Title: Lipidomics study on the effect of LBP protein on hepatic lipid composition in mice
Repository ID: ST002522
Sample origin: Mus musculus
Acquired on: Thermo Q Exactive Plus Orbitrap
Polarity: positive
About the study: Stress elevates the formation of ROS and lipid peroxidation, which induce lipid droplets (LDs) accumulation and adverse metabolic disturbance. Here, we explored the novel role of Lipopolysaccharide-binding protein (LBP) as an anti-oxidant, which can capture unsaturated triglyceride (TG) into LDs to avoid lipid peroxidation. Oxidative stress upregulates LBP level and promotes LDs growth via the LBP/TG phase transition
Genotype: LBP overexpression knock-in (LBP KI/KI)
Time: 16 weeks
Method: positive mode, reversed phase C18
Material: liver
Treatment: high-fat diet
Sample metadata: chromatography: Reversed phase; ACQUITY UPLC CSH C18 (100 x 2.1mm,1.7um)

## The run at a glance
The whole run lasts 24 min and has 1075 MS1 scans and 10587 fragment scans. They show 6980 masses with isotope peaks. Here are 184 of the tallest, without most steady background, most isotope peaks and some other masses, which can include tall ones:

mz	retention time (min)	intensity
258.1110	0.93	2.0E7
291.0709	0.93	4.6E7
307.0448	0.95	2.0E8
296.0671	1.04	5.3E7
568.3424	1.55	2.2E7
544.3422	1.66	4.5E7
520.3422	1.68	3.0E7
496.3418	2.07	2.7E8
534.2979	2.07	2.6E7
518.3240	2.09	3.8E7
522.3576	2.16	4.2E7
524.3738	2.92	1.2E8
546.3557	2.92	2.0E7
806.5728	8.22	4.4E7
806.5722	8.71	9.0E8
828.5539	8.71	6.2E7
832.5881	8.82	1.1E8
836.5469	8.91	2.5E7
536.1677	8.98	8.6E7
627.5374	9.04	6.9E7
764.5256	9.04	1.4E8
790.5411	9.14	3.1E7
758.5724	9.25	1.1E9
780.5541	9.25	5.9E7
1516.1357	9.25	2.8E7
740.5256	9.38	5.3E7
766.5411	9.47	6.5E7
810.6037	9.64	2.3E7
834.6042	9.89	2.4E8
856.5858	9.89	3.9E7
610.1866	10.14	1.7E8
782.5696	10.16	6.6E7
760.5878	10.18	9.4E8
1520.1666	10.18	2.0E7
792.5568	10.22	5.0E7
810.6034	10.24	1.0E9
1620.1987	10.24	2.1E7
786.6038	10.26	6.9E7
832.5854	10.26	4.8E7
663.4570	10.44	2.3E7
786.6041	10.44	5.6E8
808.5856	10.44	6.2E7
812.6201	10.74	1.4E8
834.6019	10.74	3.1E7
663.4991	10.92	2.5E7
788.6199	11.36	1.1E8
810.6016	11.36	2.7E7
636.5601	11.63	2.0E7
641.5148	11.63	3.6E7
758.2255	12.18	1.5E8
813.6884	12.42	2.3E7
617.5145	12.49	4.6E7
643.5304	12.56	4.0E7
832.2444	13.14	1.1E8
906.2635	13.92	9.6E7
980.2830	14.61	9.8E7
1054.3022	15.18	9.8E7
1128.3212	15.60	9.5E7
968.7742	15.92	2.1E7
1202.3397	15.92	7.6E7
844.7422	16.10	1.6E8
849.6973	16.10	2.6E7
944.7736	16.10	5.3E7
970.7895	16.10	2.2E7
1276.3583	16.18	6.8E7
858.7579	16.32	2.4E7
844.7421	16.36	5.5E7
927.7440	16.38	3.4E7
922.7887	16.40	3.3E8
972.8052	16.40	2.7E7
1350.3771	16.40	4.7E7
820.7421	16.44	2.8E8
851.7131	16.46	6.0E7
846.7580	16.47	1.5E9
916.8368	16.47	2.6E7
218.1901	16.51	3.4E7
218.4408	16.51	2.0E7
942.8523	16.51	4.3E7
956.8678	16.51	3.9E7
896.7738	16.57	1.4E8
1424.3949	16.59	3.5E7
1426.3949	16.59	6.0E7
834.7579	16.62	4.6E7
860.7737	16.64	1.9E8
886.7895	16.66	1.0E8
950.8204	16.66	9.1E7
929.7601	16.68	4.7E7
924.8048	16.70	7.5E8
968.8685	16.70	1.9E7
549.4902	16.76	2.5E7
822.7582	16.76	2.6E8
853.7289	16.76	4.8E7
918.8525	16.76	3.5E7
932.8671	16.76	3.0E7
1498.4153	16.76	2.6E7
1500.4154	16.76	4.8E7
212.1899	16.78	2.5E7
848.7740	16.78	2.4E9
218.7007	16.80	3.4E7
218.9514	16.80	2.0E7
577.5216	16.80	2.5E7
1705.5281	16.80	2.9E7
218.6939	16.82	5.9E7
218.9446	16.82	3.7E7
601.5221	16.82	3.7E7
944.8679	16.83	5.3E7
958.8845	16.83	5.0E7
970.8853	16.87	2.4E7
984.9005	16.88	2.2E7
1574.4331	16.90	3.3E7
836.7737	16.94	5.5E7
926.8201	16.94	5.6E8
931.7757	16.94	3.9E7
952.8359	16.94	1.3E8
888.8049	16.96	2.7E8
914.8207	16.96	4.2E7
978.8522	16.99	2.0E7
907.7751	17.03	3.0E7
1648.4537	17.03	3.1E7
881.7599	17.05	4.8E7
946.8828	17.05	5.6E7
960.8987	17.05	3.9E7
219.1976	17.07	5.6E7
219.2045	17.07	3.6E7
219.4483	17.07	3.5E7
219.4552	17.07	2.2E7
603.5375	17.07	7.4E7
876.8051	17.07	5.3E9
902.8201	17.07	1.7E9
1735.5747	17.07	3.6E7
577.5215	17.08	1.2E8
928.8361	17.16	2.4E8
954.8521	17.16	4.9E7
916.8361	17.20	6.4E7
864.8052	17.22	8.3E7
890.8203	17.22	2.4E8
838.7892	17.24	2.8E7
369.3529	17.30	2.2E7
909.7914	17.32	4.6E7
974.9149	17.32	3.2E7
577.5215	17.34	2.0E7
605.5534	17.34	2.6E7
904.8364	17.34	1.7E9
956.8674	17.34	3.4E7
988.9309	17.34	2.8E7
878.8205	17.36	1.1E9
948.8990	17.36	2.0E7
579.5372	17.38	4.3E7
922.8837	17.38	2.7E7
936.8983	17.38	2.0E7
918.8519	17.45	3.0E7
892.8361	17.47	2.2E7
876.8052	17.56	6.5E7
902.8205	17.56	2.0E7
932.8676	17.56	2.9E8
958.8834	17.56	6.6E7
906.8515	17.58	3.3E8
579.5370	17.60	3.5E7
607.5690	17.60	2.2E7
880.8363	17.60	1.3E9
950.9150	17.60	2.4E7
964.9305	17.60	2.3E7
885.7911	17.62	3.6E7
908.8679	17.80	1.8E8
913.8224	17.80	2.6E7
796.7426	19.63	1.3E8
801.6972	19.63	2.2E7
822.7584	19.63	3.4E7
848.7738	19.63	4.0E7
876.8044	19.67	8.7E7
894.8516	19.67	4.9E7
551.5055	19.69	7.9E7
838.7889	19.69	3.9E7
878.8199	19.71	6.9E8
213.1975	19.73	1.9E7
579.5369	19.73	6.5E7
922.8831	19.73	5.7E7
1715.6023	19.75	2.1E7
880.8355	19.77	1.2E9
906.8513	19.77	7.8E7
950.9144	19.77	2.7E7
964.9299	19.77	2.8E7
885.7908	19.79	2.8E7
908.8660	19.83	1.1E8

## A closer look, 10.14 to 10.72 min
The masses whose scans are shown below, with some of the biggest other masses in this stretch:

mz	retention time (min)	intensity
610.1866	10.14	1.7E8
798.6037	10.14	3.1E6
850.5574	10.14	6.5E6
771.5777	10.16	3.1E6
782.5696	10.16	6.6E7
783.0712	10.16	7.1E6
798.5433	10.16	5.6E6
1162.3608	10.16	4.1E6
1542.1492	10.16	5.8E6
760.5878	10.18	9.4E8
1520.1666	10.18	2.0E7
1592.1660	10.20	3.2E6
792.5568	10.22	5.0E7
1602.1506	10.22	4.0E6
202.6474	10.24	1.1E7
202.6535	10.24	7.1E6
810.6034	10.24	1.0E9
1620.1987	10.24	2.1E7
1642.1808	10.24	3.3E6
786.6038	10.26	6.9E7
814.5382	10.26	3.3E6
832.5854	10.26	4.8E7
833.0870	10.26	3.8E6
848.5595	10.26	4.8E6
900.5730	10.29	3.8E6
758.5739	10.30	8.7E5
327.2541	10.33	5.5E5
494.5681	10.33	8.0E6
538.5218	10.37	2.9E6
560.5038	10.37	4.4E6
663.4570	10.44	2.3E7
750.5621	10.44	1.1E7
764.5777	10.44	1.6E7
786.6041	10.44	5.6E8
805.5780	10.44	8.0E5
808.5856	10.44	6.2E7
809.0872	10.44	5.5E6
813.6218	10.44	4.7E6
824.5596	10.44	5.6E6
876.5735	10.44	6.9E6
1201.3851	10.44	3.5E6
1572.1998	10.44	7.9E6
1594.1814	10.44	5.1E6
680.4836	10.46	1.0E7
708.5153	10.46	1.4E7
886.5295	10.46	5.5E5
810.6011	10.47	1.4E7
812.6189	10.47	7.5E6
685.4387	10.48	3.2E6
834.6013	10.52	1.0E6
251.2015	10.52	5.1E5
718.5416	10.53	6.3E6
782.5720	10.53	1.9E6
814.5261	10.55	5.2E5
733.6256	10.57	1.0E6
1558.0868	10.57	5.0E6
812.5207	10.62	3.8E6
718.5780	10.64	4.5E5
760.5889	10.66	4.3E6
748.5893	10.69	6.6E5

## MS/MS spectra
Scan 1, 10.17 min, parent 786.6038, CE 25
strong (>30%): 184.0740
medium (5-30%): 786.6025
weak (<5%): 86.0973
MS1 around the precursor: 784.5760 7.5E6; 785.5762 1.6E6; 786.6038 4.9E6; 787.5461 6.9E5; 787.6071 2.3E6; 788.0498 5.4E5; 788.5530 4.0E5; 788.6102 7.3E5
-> Ion formula C44H85NO8P+; adduct and structure open. Confidence 1.00. Likely class: Glycerophospholipids.
Peaks:
  86.0973 C5H12N+
  184.0740 C5H15NO4P+
  786.6025 precursor

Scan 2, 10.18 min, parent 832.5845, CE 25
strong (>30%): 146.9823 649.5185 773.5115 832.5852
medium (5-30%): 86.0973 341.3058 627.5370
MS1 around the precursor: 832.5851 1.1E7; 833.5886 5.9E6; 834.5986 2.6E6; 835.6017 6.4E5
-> Likely formula C46H84NO8P ([M+Na]+, ion C46H84NNaO8P+). Confidence 0.97. Likely class: Glycerophospholipids.
Peaks:
  86.0973 C5H12N+
  146.9823 C2H5NaO4P+
  627.5370 C39H72NaO4+
  832.5852 precursor

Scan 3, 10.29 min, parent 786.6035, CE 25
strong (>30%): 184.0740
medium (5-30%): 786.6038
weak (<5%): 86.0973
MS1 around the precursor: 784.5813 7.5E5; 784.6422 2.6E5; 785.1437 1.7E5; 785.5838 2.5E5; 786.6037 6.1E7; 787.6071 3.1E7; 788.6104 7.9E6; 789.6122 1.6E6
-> Ion formula C44H85NO8P+; adduct and structure open. Confidence 1.00. Likely class: Glycerophospholipids.
Peaks:
  86.0973 C5H12N+
  184.0740 C5H15NO4P+
  786.6038 precursor

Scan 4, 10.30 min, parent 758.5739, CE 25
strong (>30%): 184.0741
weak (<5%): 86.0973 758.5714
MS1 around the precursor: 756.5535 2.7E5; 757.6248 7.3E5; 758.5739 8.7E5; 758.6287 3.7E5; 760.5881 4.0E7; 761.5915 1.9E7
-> Fragments are those of a phosphatidylcholine. Mass fits PC 34:2, C42H80NO8P, as [M+H]+.
Peaks:
  86.0973 C5H12N+
  184.0741 C5H15NO4P+
  758.5714 precursor

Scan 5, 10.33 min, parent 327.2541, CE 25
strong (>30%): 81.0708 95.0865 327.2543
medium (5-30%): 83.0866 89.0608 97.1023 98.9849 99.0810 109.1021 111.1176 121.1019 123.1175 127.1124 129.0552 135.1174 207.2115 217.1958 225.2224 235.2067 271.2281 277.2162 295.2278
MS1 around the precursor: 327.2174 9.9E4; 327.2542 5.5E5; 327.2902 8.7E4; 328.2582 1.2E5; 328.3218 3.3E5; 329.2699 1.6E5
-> Ion formula C19H35O4+; adduct and structure open. Confidence 0.97.
Peaks:
  81.0708 C6H9+
  83.0866 C6H11+
  95.0865 C7H11+
  97.1023 C7H13+
  99.0810 C6H11O+
  109.1021 C8H13+
  111.1176 C8H15+
  121.1019 C9H13+
  123.1175 C9H15+
  127.1124 C8H15O+
  129.0552 C6H9O3+
  135.1174 C10H15+
  207.2115 C15H27+
  225.2224 C15H29O+
  235.2067 C16H27O+
  271.2281 C16H31O3+
  327.2543 precursor

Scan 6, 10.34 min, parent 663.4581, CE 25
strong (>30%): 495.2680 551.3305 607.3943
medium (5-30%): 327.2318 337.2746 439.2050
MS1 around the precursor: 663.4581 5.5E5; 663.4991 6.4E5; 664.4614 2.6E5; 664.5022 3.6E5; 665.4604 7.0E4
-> [M+H]+, C42H63O4P, CC(C)(C)c1ccc(OP(=O)(Oc2ccc(C(C)(C)C)cc2C(C)(C)C)Oc2ccc(C(C)(C)C)cc2C(C)(C)C)c(C(C)(C)C)c1, Tris(2,4-di-tert-butylphenyl)phosphate [level 2]. (Organic acids and derivatives / Organic phosphoric acids and derivatives).
Peaks:
  439.2050 C26H32O4P+
  495.2680 C30H40O4P+
  607.3943 C38H56O4P+

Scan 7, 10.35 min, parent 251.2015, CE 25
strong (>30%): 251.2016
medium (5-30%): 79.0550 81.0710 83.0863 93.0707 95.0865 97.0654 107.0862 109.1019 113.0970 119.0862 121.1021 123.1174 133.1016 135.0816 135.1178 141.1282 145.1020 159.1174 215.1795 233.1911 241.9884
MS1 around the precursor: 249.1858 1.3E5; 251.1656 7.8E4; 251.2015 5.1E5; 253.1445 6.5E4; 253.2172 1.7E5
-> Ion formula C16H27O2+; adduct and structure open. Confidence 1.00.
Peaks:
  79.0550 C6H7+
  81.0710 C6H9+
  83.0863 C6H11+
  93.0707 C7H9+
  95.0865 C7H11+
  97.0654 C6H9O+
  107.0862 C8H11+
  109.1019 C8H13+
  113.0970 C7H13O+
  119.0862 C9H11+
  121.1021 C9H13+
  123.1174 C9H15+
  133.1016 C10H13+
  135.0816 C9H11O+
  135.1178 C10H15+
  141.1282 C9H17O+
  233.1911 C16H25O+
  251.2016 precursor

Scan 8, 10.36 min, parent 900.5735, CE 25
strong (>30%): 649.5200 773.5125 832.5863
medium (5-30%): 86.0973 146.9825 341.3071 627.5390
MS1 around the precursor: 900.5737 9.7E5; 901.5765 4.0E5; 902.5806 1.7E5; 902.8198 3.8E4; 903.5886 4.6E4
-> Ion formula C49H84NNaO10P+; adduct and structure open. This ion alone may not settle the call. Confidence 0.94.
Peaks:
  86.0973 C5H12N+
  146.9825 C2H5NaO4P+
  341.3071 C21H41O3+

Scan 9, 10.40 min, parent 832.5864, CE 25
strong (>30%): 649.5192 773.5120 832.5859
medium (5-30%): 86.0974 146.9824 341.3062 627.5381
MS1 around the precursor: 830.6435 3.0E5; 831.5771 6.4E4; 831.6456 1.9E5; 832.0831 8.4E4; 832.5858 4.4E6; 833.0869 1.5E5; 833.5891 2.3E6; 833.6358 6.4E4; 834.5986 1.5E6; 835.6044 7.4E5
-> Likely formula C46H84NO8P ([M+Na]+, ion C46H84NNaO8P+). Confidence 0.97. Likely class: Glycerophospholipids.
Peaks:
  86.0974 C5H12N+
  146.9824 C2H5NaO4P+
  832.5859 precursor

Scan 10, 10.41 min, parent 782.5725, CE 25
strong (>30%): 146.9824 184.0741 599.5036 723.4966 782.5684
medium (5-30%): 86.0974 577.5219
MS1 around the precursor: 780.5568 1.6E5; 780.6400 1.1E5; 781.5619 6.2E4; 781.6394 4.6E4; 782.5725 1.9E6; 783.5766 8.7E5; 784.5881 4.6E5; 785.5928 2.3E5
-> Ion formula C42H82NNaO8P+; adduct and structure open. Confidence 0.97. Likely class: Glycerophospholipids.
Peaks:
  86.0974 C5H12N+
  146.9824 C2H5NaO4P+
  599.5036 C37H68NaO4+
  723.4966 C39H73NaO8P+
  782.5684 precursor

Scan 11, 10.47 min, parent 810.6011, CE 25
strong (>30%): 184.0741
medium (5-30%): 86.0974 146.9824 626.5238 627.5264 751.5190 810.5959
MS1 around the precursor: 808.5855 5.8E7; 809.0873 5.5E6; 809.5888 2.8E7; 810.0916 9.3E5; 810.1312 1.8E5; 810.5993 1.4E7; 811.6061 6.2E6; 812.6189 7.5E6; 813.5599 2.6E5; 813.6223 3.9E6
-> Likely formula C46H84NO8P ([M+H]+, ion C46H85NO8P+). Confidence 0.99. Likely class: Glycerophospholipids.
Peaks:
  86.0974 C5H12N+
  184.0741 C5H15NO4P+

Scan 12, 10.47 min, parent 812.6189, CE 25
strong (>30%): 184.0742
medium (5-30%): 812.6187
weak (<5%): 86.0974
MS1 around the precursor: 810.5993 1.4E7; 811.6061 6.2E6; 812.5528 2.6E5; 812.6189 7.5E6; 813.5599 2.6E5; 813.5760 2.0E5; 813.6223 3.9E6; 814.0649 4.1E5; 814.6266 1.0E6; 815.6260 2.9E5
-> Fragments are those of a phosphatidylcholine. Mass fits PC 38:3, C46H86NO8P, as [M+H]+. Only the total of carbons and double bonds is known.
Peaks:
  86.0974 C5H12N+
  184.0742 C5H15NO4P+
  812.6187 precursor

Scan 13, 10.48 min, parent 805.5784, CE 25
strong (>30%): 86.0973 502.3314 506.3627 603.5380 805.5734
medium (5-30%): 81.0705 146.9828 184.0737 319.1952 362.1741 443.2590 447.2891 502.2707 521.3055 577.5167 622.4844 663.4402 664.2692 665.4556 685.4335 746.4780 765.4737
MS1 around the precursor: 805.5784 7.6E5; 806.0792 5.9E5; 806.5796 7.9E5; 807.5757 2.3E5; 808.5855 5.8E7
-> Low-mass fragments fit 86.0973 C5H12N+, 81.0705 C6H9+.

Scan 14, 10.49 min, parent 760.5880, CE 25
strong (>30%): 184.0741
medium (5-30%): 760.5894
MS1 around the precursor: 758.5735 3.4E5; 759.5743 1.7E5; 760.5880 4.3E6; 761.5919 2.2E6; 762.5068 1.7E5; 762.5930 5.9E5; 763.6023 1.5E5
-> Likely formula C42H82NO8P ([M+H]+, ion C42H83NO8P+). Confidence 0.94. Likely class: Glycerophospholipids.
Peaks:
  184.0741 C5H15NO4P+
  760.5894 precursor

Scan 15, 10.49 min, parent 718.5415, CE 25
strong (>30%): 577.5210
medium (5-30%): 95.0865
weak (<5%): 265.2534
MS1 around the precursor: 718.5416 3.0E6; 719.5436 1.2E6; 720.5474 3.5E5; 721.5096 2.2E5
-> Lipid: PE 34:1 (C39H76NO8P, [M+H]+).
Peaks:
  95.0865 C7H11+

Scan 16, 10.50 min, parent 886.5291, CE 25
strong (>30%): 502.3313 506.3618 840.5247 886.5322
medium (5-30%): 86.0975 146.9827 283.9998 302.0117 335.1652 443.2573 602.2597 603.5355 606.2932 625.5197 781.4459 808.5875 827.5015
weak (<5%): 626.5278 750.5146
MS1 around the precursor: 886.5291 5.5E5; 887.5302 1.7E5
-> Precursor loses CH2O2 to 840.5247. Low-mass fragments fit 86.0975 C5H12N+.

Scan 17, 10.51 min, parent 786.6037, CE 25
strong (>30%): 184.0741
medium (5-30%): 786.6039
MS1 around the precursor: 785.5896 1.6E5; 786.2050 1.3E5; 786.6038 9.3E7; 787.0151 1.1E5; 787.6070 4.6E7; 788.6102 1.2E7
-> Ion formula C44H85NO8P+; adduct and structure open. Confidence 1.00. Likely class: Glycerophospholipids.
Peaks:
  184.0741 C5H15NO4P+
  786.6039 precursor

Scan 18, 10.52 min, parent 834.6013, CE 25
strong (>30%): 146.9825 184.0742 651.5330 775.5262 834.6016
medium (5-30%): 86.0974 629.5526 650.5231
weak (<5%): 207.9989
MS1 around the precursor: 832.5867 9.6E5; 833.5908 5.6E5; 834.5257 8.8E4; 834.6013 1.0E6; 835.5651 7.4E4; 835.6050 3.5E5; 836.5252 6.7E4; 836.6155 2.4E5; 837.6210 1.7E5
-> Ion formula C46H86NNaO8P+; adduct and structure open. Confidence 0.90. Likely class: Glycerophospholipids.
Peaks:
  86.0974 C5H12N+
  146.9825 C2H5NaO4P+
  207.9989 C3H8NNaO6P+
  629.5526 C39H74NaO4+
  834.6016 precursor

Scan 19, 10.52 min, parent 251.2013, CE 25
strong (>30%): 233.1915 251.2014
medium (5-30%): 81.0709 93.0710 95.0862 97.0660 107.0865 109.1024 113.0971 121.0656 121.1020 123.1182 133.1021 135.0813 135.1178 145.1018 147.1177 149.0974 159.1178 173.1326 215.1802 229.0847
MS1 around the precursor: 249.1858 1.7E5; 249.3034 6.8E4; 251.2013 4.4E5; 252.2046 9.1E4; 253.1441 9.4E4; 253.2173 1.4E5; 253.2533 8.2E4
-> Ion formula C16H27O2+; adduct and structure open. Confidence 1.00.
Peaks:
  81.0709 C6H9+
  93.0710 C7H9+
  95.0862 C7H11+
  97.0660 C6H9O+
  107.0865 C8H11+
  109.1024 C8H13+
  113.0971 C7H13O+
  121.0656 C8H9O+
  121.1020 C9H13+
  123.1182 C9H15+
  133.1021 C10H13+
  135.0813 C9H11O+
  135.1178 C10H15+
  147.1177 C11H15+
  149.0974 C10H13O+
  215.1802 C16H23+
  233.1915 C16H25O+
  251.2014 precursor

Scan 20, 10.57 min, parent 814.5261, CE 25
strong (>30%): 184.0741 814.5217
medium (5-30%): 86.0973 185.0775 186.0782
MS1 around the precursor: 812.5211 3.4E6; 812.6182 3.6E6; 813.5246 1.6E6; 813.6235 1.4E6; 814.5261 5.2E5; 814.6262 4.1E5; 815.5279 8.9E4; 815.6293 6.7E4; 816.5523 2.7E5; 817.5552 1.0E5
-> Ion formula probably C43H77NO11P+. Confidence 0.68. Likely class: Glycerophospholipids.
Peaks:
  86.0973 C5H12N+
  184.0741 C5H15NO4P+
  814.5217 precursor

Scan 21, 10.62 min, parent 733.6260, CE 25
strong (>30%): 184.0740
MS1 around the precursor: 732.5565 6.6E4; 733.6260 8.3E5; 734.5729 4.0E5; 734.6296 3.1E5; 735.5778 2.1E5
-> Likely formula C41H85N2O6P ([M+H]+, ion C41H86N2O6P+). Confidence 0.91. Likely class: Sphingolipids.
Peaks:
  184.0740 C5H15NO4P+

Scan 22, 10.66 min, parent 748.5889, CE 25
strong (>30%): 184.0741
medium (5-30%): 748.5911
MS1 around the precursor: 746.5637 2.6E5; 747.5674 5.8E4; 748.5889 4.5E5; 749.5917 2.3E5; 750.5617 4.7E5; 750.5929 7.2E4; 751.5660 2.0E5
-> Likely formula C41H82NO8P ([M+H]+, ion C41H83NO8P+). Confidence 0.99. Likely class: Glycerophospholipids.
Peaks:
  184.0741 C5H15NO4P+
  748.5911 precursor

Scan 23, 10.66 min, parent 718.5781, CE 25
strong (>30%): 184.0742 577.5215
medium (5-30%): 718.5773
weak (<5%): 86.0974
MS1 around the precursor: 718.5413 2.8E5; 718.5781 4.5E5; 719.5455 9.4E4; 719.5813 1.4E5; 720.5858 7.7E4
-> Lipid: PC O-32:1 (C40H80NO7P, [M+H]+). Sum composition; the individual chains are not resolved.
Peaks:
  86.0974 C5H12N+
  184.0742 C5H15NO4P+
  577.5215 C37H69O4+
  718.5773 precursor

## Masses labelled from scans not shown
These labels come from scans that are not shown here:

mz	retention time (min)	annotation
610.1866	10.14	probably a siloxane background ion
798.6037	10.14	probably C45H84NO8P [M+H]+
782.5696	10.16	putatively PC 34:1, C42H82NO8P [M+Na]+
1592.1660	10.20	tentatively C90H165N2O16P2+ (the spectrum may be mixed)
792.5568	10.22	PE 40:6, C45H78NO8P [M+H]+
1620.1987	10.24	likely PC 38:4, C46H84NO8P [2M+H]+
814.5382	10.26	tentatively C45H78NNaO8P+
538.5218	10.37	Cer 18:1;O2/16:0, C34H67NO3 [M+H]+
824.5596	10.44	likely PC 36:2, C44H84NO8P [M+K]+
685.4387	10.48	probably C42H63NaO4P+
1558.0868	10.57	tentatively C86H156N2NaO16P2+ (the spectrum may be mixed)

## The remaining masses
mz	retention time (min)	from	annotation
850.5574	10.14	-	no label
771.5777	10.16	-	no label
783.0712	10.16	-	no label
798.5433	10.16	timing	probably [M+K]+ of the molecule that gives 782.5696 (putatively PC 34:1)
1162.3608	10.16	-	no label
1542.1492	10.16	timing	probably [2M+Na]+ of the molecule that gives 782.5696 (putatively PC 34:1)
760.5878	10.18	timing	probably [M+H]+ of the molecule that gives 782.5696 (putatively PC 34:1)
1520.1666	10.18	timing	probably [2M+H]+ of the molecule that gives 782.5696 (putatively PC 34:1)
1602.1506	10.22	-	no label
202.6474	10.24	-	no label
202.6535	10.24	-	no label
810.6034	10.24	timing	probably [M+H]+ of the molecule that gives 1620.1987 (likely PC 38:4)
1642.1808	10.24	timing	probably [2M+Na]+ of the molecule that gives 1620.1987 (likely PC 38:4)
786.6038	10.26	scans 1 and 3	C44H85NO8P+
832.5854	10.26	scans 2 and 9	probably C46H84NO8P [M+Na]+
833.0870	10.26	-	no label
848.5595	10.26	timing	probably [M+K]+ of the molecule that gives 832.5854 (C46H84NO8P)
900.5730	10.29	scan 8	probably C49H84NNaO10P+
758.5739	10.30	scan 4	PC 34:2, C42H80NO8P [M+H]+
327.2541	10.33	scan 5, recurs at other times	C19H35O4+ (perhaps background, or a peak's tail)
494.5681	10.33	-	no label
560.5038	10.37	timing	probably [M+Na]+ of the molecule that gives 538.5218 (Cer 18:1;O2/16:0)
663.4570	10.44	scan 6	putatively Tris(2,4-di-tert-butylphenyl)phosphate, C42H63O4P [M+H]+, usually a lab contaminant
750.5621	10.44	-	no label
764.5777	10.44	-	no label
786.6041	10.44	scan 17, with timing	probably [M+H]+ of the molecule that gives 824.5596 (likely PC 36:2)
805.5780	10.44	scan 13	no label
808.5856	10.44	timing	probably [M+Na]+ of the molecule that gives 824.5596 (likely PC 36:2)
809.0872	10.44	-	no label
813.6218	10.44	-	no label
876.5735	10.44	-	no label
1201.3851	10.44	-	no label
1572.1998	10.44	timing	probably [2M+H]+ of the molecule that gives 824.5596 (likely PC 36:2)
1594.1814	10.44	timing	probably [2M+Na]+ of the molecule that gives 824.5596 (likely PC 36:2)
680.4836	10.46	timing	probably [M+NH4]+ of the molecule that gives 663.4570 (putatively Tris(2,4-di-tert-butylphenyl)phosphate), usually a lab contaminant
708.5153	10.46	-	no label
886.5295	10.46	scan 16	no label
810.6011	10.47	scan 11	probably C46H84NO8P [M+H]+
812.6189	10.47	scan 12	PC 38:3, C46H86NO8P [M+H]+
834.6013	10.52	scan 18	C46H86NNaO8P+
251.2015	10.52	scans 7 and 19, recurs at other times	C16H27O2+ (perhaps background, or a peak's tail)
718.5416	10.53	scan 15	PE 34:1, C39H76NO8P [M+H]+
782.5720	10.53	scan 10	C42H82NNaO8P+
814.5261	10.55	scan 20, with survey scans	probably an isotope peak of 812.5207, and not the ion that its scan alone suggests
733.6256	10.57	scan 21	probably C41H85N2O6P [M+H]+
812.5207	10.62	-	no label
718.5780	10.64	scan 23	PC O-32:1, C40H80NO7P [M+H]+
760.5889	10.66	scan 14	probably C42H82NO8P [M+H]+
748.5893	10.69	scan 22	probably C41H82NO8P [M+H]+

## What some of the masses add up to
- At 10.16 min, 5 masses probably come from one molecule, putatively PC 34:1 (C42H82NO8P): 782.5696 [M+Na]+, 760.5878 [M+H]+, 798.5433 [M+K]+, 1520.1666 [2M+H]+ and 1542.1492 [2M+Na]+.
- At 10.24 min, 3 masses probably come from one molecule, likely PC 38:4 (C46H84NO8P): 1620.1987 [2M+H]+, 810.6034 [M+H]+ and 1642.1808 [2M+Na]+.
- At 10.26 min, 2 masses probably come from one molecule, C46H84NO8P: 832.5854 [M+Na]+ and 848.5595 [M+K]+.
- At 10.37 min, 2 masses probably come from one molecule, Cer 18:1;O2/16:0 (C34H67NO3): 538.5218 [M+H]+ and 560.5038 [M+Na]+.
- At 10.44 min, 2 masses probably come from one molecule, putatively Tris(2,4-di-tert-butylphenyl)phosphate (C42H63O4P), usually a lab contaminant: 663.4570 [M+H]+ and 680.4836 [M+NH4]+.
- At 10.44 min, 5 masses probably come from one molecule, likely PC 36:2 (C44H84NO8P): 824.5596 [M+K]+, 786.6041 [M+H]+, 808.5856 [M+Na]+, 1572.1998 [2M+H]+ and 1594.1814 [2M+Na]+.